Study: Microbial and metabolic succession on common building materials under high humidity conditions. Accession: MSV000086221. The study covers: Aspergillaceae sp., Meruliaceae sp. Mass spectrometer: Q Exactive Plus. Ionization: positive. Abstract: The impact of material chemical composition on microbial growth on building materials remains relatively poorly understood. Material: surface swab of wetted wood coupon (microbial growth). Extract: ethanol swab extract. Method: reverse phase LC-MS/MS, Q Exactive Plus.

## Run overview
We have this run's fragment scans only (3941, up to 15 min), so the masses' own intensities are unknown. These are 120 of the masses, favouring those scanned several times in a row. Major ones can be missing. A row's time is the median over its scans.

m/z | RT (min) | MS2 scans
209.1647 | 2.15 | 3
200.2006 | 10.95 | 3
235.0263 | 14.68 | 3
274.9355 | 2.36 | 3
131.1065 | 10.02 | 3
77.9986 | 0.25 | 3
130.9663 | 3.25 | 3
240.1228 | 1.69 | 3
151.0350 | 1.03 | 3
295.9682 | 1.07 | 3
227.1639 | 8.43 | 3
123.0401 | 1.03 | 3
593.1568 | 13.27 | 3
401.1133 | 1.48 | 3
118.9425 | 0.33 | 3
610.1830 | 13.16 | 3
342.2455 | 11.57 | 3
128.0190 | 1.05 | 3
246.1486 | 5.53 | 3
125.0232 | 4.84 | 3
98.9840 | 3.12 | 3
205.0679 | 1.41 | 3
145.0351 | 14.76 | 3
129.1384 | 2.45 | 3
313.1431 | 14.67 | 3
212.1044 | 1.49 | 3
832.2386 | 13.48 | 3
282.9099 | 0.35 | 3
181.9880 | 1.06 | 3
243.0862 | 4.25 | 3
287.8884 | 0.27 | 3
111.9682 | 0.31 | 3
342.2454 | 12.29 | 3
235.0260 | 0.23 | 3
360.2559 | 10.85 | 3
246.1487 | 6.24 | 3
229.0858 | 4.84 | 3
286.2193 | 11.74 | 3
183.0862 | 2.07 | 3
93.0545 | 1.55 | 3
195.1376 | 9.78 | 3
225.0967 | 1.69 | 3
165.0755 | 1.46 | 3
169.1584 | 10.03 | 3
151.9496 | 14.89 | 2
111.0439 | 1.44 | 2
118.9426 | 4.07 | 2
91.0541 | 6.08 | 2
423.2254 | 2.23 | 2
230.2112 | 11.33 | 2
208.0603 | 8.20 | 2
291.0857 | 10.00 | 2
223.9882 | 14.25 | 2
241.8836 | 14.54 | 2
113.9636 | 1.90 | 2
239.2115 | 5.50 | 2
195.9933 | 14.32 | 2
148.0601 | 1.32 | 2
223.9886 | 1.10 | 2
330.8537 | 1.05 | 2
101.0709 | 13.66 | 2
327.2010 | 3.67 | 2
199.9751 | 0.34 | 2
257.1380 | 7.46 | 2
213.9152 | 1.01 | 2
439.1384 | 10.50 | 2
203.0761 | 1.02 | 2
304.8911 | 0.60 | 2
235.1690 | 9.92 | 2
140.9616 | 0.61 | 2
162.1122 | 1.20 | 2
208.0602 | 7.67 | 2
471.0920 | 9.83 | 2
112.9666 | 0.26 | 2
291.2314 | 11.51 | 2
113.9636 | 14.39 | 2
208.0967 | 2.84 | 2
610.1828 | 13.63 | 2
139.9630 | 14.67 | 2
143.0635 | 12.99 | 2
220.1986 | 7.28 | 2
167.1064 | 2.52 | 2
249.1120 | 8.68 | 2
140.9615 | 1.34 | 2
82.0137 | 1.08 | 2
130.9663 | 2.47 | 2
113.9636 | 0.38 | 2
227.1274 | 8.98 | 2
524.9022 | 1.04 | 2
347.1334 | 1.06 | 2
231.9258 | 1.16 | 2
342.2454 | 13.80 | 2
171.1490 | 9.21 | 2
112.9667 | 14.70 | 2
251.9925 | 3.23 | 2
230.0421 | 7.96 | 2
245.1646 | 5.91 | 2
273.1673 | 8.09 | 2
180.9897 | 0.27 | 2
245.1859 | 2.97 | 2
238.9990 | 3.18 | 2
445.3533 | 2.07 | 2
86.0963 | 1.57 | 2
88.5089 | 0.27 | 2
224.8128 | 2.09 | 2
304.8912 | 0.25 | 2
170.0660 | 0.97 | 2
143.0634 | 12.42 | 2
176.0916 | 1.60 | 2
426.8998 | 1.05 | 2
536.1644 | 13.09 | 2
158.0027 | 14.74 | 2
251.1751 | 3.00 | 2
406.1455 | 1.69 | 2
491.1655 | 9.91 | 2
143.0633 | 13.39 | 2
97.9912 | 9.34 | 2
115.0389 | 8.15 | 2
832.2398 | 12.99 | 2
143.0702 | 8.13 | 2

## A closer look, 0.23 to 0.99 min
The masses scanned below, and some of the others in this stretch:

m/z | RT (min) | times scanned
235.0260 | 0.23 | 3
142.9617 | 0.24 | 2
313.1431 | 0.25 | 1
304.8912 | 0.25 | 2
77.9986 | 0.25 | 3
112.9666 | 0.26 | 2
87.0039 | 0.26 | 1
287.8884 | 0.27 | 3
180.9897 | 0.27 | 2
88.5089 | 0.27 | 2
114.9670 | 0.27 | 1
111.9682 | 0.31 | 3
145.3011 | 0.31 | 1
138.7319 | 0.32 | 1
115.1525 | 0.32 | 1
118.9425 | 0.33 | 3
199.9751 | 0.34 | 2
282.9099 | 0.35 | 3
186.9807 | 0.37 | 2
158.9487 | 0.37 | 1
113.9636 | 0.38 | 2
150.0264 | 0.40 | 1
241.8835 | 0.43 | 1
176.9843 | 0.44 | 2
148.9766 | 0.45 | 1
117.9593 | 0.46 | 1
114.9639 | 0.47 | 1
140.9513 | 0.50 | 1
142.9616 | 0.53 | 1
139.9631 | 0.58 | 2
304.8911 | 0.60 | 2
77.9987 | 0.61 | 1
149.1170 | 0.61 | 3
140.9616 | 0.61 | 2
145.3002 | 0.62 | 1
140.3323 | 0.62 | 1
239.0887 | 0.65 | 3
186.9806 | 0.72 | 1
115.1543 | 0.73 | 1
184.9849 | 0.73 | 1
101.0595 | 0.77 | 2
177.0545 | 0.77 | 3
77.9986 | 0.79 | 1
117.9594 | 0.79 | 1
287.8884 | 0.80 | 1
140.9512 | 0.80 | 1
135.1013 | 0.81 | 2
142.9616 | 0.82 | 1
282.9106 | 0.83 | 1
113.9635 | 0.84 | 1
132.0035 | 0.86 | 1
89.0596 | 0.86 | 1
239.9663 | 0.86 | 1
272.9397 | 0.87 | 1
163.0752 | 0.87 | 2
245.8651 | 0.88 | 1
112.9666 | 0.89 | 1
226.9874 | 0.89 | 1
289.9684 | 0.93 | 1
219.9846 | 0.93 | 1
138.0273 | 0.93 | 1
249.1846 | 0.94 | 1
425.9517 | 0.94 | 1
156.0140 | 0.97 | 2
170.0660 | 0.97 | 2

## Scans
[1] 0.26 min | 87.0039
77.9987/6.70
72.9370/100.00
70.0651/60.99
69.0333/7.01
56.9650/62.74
Likely inorganic or metal-containing ion.

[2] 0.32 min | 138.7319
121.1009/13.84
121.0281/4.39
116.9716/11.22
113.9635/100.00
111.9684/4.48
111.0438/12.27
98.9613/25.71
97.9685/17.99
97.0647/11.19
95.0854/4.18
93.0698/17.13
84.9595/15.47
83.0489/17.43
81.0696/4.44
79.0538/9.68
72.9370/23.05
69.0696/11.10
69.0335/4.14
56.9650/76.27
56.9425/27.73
No confident match or formula.

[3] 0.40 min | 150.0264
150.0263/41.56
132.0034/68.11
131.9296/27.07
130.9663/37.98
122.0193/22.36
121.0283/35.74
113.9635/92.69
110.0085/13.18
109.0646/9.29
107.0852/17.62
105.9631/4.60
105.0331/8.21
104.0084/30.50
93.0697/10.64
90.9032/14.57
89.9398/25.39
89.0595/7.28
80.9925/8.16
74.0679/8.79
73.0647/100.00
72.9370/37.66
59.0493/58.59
Unknown.

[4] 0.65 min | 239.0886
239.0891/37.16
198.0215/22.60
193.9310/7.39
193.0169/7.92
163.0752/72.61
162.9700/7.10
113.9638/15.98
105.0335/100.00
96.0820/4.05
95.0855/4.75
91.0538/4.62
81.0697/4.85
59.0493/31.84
Ion formula C10H16NaO5+; adduct and structure open. Another ion of the same compound would help confirm this.
Peak assignments: 239.0891: C10H16NaO5+ precursor | 163.0752: C10H11O2+ | 105.0335: C7H5O+ | 95.0855: C7H11+ | 91.0538: C7H7+ | 81.0697: C6H9+ | 59.0493: C3H7O+

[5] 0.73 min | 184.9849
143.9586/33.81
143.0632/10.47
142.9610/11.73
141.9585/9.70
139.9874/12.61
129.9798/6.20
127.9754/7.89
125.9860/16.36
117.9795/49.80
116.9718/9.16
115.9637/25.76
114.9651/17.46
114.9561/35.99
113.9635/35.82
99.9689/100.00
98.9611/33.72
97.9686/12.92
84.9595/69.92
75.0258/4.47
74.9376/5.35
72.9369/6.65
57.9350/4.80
Likely inorganic or metal-containing ion.

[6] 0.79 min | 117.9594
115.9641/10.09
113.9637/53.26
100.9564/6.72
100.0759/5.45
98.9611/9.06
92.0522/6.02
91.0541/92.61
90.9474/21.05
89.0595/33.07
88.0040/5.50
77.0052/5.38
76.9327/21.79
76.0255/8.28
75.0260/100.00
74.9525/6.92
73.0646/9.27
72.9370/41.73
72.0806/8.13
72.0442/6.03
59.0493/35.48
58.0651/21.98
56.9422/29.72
Neutral losses: HCN to 90.9474, CH3NO to 72.9370.

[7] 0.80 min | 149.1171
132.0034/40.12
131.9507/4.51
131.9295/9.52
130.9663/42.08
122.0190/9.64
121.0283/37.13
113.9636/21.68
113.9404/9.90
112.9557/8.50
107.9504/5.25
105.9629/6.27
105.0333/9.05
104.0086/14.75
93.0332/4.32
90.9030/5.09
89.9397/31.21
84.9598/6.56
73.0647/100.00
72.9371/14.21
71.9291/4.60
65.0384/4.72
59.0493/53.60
C7H17O3+; most likely C7H16O3 as [M+H]+. No structure assigned.

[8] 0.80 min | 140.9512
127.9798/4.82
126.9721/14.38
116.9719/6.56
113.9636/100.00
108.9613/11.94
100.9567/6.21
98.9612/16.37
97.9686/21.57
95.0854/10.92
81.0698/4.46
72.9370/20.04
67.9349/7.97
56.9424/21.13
Likely inorganic or metal-containing ion.

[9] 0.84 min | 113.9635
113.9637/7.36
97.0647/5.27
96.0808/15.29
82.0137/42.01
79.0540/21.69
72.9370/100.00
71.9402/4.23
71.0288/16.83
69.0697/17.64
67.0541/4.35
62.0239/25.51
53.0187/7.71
Unknown.

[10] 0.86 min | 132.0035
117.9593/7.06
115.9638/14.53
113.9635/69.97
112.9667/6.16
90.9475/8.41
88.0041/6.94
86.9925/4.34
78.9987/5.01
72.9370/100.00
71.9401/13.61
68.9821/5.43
Likely inorganic or metal-containing ion.

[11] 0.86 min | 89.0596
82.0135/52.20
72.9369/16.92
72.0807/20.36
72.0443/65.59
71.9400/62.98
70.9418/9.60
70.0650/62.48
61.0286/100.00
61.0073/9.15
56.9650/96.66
Neutral losses: C2H4 to 61.0286. Low-mass fragments fit 61.0286 C2H5O2+.

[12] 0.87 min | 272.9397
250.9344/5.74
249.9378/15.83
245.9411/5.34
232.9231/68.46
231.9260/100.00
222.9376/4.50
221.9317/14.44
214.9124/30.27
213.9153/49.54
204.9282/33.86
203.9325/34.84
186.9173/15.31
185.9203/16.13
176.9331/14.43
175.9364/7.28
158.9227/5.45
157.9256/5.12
Likely inorganic or metal-containing ion.

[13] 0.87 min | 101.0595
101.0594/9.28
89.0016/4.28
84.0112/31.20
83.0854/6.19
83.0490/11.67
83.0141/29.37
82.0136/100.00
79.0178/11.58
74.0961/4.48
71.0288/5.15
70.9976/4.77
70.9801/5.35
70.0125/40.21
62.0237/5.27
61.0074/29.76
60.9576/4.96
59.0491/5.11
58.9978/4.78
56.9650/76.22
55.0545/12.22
C5H9O2+; most likely C5H8O2 as [M+H]+. No structure assigned. Much of the strong signal is not assigned to this ion.

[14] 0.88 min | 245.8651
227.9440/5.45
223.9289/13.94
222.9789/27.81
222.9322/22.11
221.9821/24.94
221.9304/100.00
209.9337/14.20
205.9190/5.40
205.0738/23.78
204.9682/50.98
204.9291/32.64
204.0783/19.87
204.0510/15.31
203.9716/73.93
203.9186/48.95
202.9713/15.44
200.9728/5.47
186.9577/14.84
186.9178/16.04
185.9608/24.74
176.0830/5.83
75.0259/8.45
Likely inorganic or metal-containing ion.

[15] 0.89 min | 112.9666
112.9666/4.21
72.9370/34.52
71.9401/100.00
Likely inorganic or metal-containing ion.

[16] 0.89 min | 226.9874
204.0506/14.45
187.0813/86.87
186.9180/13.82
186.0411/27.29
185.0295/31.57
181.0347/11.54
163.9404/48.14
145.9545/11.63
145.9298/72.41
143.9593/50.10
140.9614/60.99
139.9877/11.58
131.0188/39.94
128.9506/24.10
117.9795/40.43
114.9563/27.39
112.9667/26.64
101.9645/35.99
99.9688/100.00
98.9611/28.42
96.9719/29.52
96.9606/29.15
Likely inorganic or metal-containing ion.

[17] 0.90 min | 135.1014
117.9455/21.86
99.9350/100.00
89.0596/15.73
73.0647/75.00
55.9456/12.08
Ion formula C6H15O3+; adduct and structure open. Much of the strong signal is not assigned to this ion.

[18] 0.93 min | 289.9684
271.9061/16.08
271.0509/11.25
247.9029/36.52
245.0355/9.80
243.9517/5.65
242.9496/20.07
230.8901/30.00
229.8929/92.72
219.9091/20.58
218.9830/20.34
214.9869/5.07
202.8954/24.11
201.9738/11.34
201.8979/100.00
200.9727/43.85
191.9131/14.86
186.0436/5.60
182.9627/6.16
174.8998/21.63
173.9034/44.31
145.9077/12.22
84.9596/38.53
Likely inorganic or metal-containing ion.

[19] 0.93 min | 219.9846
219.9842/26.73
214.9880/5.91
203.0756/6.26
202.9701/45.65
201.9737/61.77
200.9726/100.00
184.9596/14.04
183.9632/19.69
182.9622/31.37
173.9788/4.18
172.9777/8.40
Likely inorganic or metal-containing ion.

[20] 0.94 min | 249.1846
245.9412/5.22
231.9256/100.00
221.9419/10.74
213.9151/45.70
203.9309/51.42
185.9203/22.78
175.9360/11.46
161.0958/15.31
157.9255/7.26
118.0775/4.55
Ion formula C16H25O2+; adduct and structure open. This scan alone may not settle the call. Much of the strong signal is not assigned to this ion.

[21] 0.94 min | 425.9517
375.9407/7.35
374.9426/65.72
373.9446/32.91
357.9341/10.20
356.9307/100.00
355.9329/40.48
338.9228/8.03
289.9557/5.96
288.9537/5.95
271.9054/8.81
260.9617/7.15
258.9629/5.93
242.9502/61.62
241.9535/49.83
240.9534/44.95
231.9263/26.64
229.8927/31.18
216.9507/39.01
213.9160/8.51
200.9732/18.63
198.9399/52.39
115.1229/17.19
Likely inorganic or metal-containing ion.

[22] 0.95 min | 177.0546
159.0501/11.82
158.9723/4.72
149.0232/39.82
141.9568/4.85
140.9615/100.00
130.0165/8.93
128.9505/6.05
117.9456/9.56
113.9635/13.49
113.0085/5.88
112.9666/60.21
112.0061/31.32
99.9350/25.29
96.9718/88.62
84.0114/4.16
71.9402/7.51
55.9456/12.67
Best ion formula, uncertain: C10H9O3+. This scan alone may not settle the call. Much of the strong signal is not assigned to this ion.

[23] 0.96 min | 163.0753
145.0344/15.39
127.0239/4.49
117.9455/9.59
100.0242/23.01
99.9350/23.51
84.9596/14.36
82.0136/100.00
Best ion formula, uncertain: C10H11O2+. This scan alone may not settle the call. Much of the strong signal is not assigned to this ion.

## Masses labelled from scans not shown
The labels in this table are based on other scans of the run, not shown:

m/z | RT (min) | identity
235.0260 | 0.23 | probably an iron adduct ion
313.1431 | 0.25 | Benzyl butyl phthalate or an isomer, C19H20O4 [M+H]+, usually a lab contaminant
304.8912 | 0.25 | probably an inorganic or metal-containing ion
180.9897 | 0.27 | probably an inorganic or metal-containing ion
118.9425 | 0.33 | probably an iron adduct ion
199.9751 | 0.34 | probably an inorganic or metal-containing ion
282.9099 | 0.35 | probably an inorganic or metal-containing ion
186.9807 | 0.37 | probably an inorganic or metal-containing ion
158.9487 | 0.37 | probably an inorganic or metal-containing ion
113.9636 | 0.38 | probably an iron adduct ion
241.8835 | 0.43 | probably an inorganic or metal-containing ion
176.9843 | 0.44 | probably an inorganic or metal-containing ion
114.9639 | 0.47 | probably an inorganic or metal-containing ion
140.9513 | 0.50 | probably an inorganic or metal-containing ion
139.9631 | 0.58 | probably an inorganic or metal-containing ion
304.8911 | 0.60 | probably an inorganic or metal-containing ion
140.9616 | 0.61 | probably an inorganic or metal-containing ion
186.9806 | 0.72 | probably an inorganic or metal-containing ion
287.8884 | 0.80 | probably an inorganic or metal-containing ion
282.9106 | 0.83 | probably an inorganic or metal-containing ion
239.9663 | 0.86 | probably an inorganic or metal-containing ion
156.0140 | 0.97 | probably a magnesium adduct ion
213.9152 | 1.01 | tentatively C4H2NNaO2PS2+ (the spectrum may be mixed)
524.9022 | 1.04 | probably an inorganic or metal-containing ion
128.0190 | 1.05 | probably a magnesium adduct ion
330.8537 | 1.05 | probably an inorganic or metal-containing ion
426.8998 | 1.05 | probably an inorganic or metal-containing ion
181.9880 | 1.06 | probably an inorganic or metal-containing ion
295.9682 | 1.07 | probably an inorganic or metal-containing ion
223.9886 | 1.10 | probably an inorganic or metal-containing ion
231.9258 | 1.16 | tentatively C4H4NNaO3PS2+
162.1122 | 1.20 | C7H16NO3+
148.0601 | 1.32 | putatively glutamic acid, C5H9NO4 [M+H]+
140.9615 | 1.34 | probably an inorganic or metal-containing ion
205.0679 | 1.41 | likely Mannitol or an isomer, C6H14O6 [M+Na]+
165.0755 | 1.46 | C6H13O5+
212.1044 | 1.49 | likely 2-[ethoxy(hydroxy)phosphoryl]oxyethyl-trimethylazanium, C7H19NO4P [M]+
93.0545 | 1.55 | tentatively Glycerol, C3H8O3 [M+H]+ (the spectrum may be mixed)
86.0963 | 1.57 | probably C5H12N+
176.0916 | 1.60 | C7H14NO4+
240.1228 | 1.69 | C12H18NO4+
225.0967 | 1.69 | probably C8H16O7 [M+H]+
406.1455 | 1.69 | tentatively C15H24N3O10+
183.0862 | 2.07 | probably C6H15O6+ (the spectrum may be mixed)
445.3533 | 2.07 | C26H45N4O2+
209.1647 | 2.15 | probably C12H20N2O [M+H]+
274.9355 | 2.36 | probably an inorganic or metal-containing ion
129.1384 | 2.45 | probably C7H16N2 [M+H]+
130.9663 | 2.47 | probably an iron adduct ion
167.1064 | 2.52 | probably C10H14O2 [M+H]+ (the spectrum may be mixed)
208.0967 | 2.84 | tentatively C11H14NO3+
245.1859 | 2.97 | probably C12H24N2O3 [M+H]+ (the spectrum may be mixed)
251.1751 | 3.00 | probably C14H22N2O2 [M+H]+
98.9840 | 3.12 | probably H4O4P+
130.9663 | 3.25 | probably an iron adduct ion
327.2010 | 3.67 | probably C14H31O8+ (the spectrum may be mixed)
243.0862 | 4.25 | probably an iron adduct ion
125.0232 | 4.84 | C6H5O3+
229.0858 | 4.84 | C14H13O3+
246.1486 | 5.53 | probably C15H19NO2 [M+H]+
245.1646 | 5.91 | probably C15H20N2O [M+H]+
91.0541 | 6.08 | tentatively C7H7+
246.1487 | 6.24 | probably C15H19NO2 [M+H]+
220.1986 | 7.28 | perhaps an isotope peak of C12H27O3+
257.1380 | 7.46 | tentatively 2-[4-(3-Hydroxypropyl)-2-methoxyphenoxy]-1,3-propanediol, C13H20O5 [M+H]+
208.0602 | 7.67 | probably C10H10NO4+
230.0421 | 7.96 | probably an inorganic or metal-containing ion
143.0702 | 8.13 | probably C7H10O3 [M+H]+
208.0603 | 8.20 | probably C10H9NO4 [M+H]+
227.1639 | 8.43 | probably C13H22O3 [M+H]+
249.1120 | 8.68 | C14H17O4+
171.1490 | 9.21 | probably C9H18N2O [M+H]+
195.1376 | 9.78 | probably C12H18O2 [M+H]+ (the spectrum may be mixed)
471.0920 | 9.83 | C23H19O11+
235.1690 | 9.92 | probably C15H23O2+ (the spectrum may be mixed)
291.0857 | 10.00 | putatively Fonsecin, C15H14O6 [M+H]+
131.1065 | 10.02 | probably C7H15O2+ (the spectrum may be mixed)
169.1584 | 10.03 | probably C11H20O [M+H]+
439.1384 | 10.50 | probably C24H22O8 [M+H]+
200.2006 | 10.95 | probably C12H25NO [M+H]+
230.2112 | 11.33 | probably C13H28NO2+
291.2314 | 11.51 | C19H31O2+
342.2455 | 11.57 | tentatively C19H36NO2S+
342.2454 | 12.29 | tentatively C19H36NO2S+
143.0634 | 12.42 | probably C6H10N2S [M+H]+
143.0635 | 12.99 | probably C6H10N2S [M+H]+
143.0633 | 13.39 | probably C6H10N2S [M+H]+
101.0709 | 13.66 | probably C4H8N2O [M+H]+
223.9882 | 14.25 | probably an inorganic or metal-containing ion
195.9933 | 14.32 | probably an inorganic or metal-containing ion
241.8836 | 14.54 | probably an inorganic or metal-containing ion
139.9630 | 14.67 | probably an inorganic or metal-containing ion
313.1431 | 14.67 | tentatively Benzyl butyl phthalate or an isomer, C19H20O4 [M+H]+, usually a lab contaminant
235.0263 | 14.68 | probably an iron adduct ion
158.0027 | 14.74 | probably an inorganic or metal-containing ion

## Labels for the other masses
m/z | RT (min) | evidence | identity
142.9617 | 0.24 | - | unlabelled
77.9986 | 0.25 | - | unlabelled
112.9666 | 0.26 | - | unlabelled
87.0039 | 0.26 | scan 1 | probably an inorganic or metal-containing ion
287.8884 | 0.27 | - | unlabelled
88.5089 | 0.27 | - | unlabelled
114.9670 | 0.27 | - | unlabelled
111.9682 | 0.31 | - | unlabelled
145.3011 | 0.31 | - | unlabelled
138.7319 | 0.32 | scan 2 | unlabelled
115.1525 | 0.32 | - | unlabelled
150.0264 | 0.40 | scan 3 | unlabelled
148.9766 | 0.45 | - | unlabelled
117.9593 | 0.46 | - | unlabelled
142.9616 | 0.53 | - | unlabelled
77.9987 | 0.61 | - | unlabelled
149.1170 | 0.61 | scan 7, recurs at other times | probably C7H16O3 [M+H]+ (perhaps background, or a peak's tail)
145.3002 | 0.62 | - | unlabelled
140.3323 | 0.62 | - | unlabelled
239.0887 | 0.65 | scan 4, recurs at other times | probably C10H16NaO5+ (perhaps background, or a peak's tail)
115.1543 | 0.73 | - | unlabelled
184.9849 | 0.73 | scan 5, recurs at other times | probably an inorganic or metal-containing ion (perhaps background, or a peak's tail)
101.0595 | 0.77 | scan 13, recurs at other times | probably C5H8O2 [M+H]+ (the spectrum may be mixed) (perhaps background, or a peak's tail)
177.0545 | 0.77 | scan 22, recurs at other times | tentatively C10H9O3+ (the spectrum may be mixed) (perhaps background, or a peak's tail)
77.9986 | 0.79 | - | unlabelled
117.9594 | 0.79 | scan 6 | unlabelled
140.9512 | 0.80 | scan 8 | probably an inorganic or metal-containing ion
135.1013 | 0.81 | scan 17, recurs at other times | probably C6H15O3+ (the spectrum may be mixed) (perhaps background, or a peak's tail)
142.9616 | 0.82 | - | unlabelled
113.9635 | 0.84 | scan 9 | unlabelled
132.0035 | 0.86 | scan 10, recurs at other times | probably an inorganic or metal-containing ion (perhaps background, or a peak's tail)
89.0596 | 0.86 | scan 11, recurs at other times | unlabelled (perhaps background, or a peak's tail)
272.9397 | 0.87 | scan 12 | probably an inorganic or metal-containing ion
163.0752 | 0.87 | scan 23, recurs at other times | tentatively C10H11O2+ (the spectrum may be mixed) (perhaps background, or a peak's tail)
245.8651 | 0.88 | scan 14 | probably an inorganic or metal-containing ion
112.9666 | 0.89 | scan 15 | probably an inorganic or metal-containing ion
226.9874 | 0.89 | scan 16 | probably an inorganic or metal-containing ion
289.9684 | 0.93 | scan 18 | probably an inorganic or metal-containing ion
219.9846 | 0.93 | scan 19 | probably an inorganic or metal-containing ion
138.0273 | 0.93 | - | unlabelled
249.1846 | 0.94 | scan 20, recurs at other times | probably C16H25O2+ (the spectrum may be mixed) (perhaps background, or a peak's tail)
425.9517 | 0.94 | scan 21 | probably an inorganic or metal-containing ion
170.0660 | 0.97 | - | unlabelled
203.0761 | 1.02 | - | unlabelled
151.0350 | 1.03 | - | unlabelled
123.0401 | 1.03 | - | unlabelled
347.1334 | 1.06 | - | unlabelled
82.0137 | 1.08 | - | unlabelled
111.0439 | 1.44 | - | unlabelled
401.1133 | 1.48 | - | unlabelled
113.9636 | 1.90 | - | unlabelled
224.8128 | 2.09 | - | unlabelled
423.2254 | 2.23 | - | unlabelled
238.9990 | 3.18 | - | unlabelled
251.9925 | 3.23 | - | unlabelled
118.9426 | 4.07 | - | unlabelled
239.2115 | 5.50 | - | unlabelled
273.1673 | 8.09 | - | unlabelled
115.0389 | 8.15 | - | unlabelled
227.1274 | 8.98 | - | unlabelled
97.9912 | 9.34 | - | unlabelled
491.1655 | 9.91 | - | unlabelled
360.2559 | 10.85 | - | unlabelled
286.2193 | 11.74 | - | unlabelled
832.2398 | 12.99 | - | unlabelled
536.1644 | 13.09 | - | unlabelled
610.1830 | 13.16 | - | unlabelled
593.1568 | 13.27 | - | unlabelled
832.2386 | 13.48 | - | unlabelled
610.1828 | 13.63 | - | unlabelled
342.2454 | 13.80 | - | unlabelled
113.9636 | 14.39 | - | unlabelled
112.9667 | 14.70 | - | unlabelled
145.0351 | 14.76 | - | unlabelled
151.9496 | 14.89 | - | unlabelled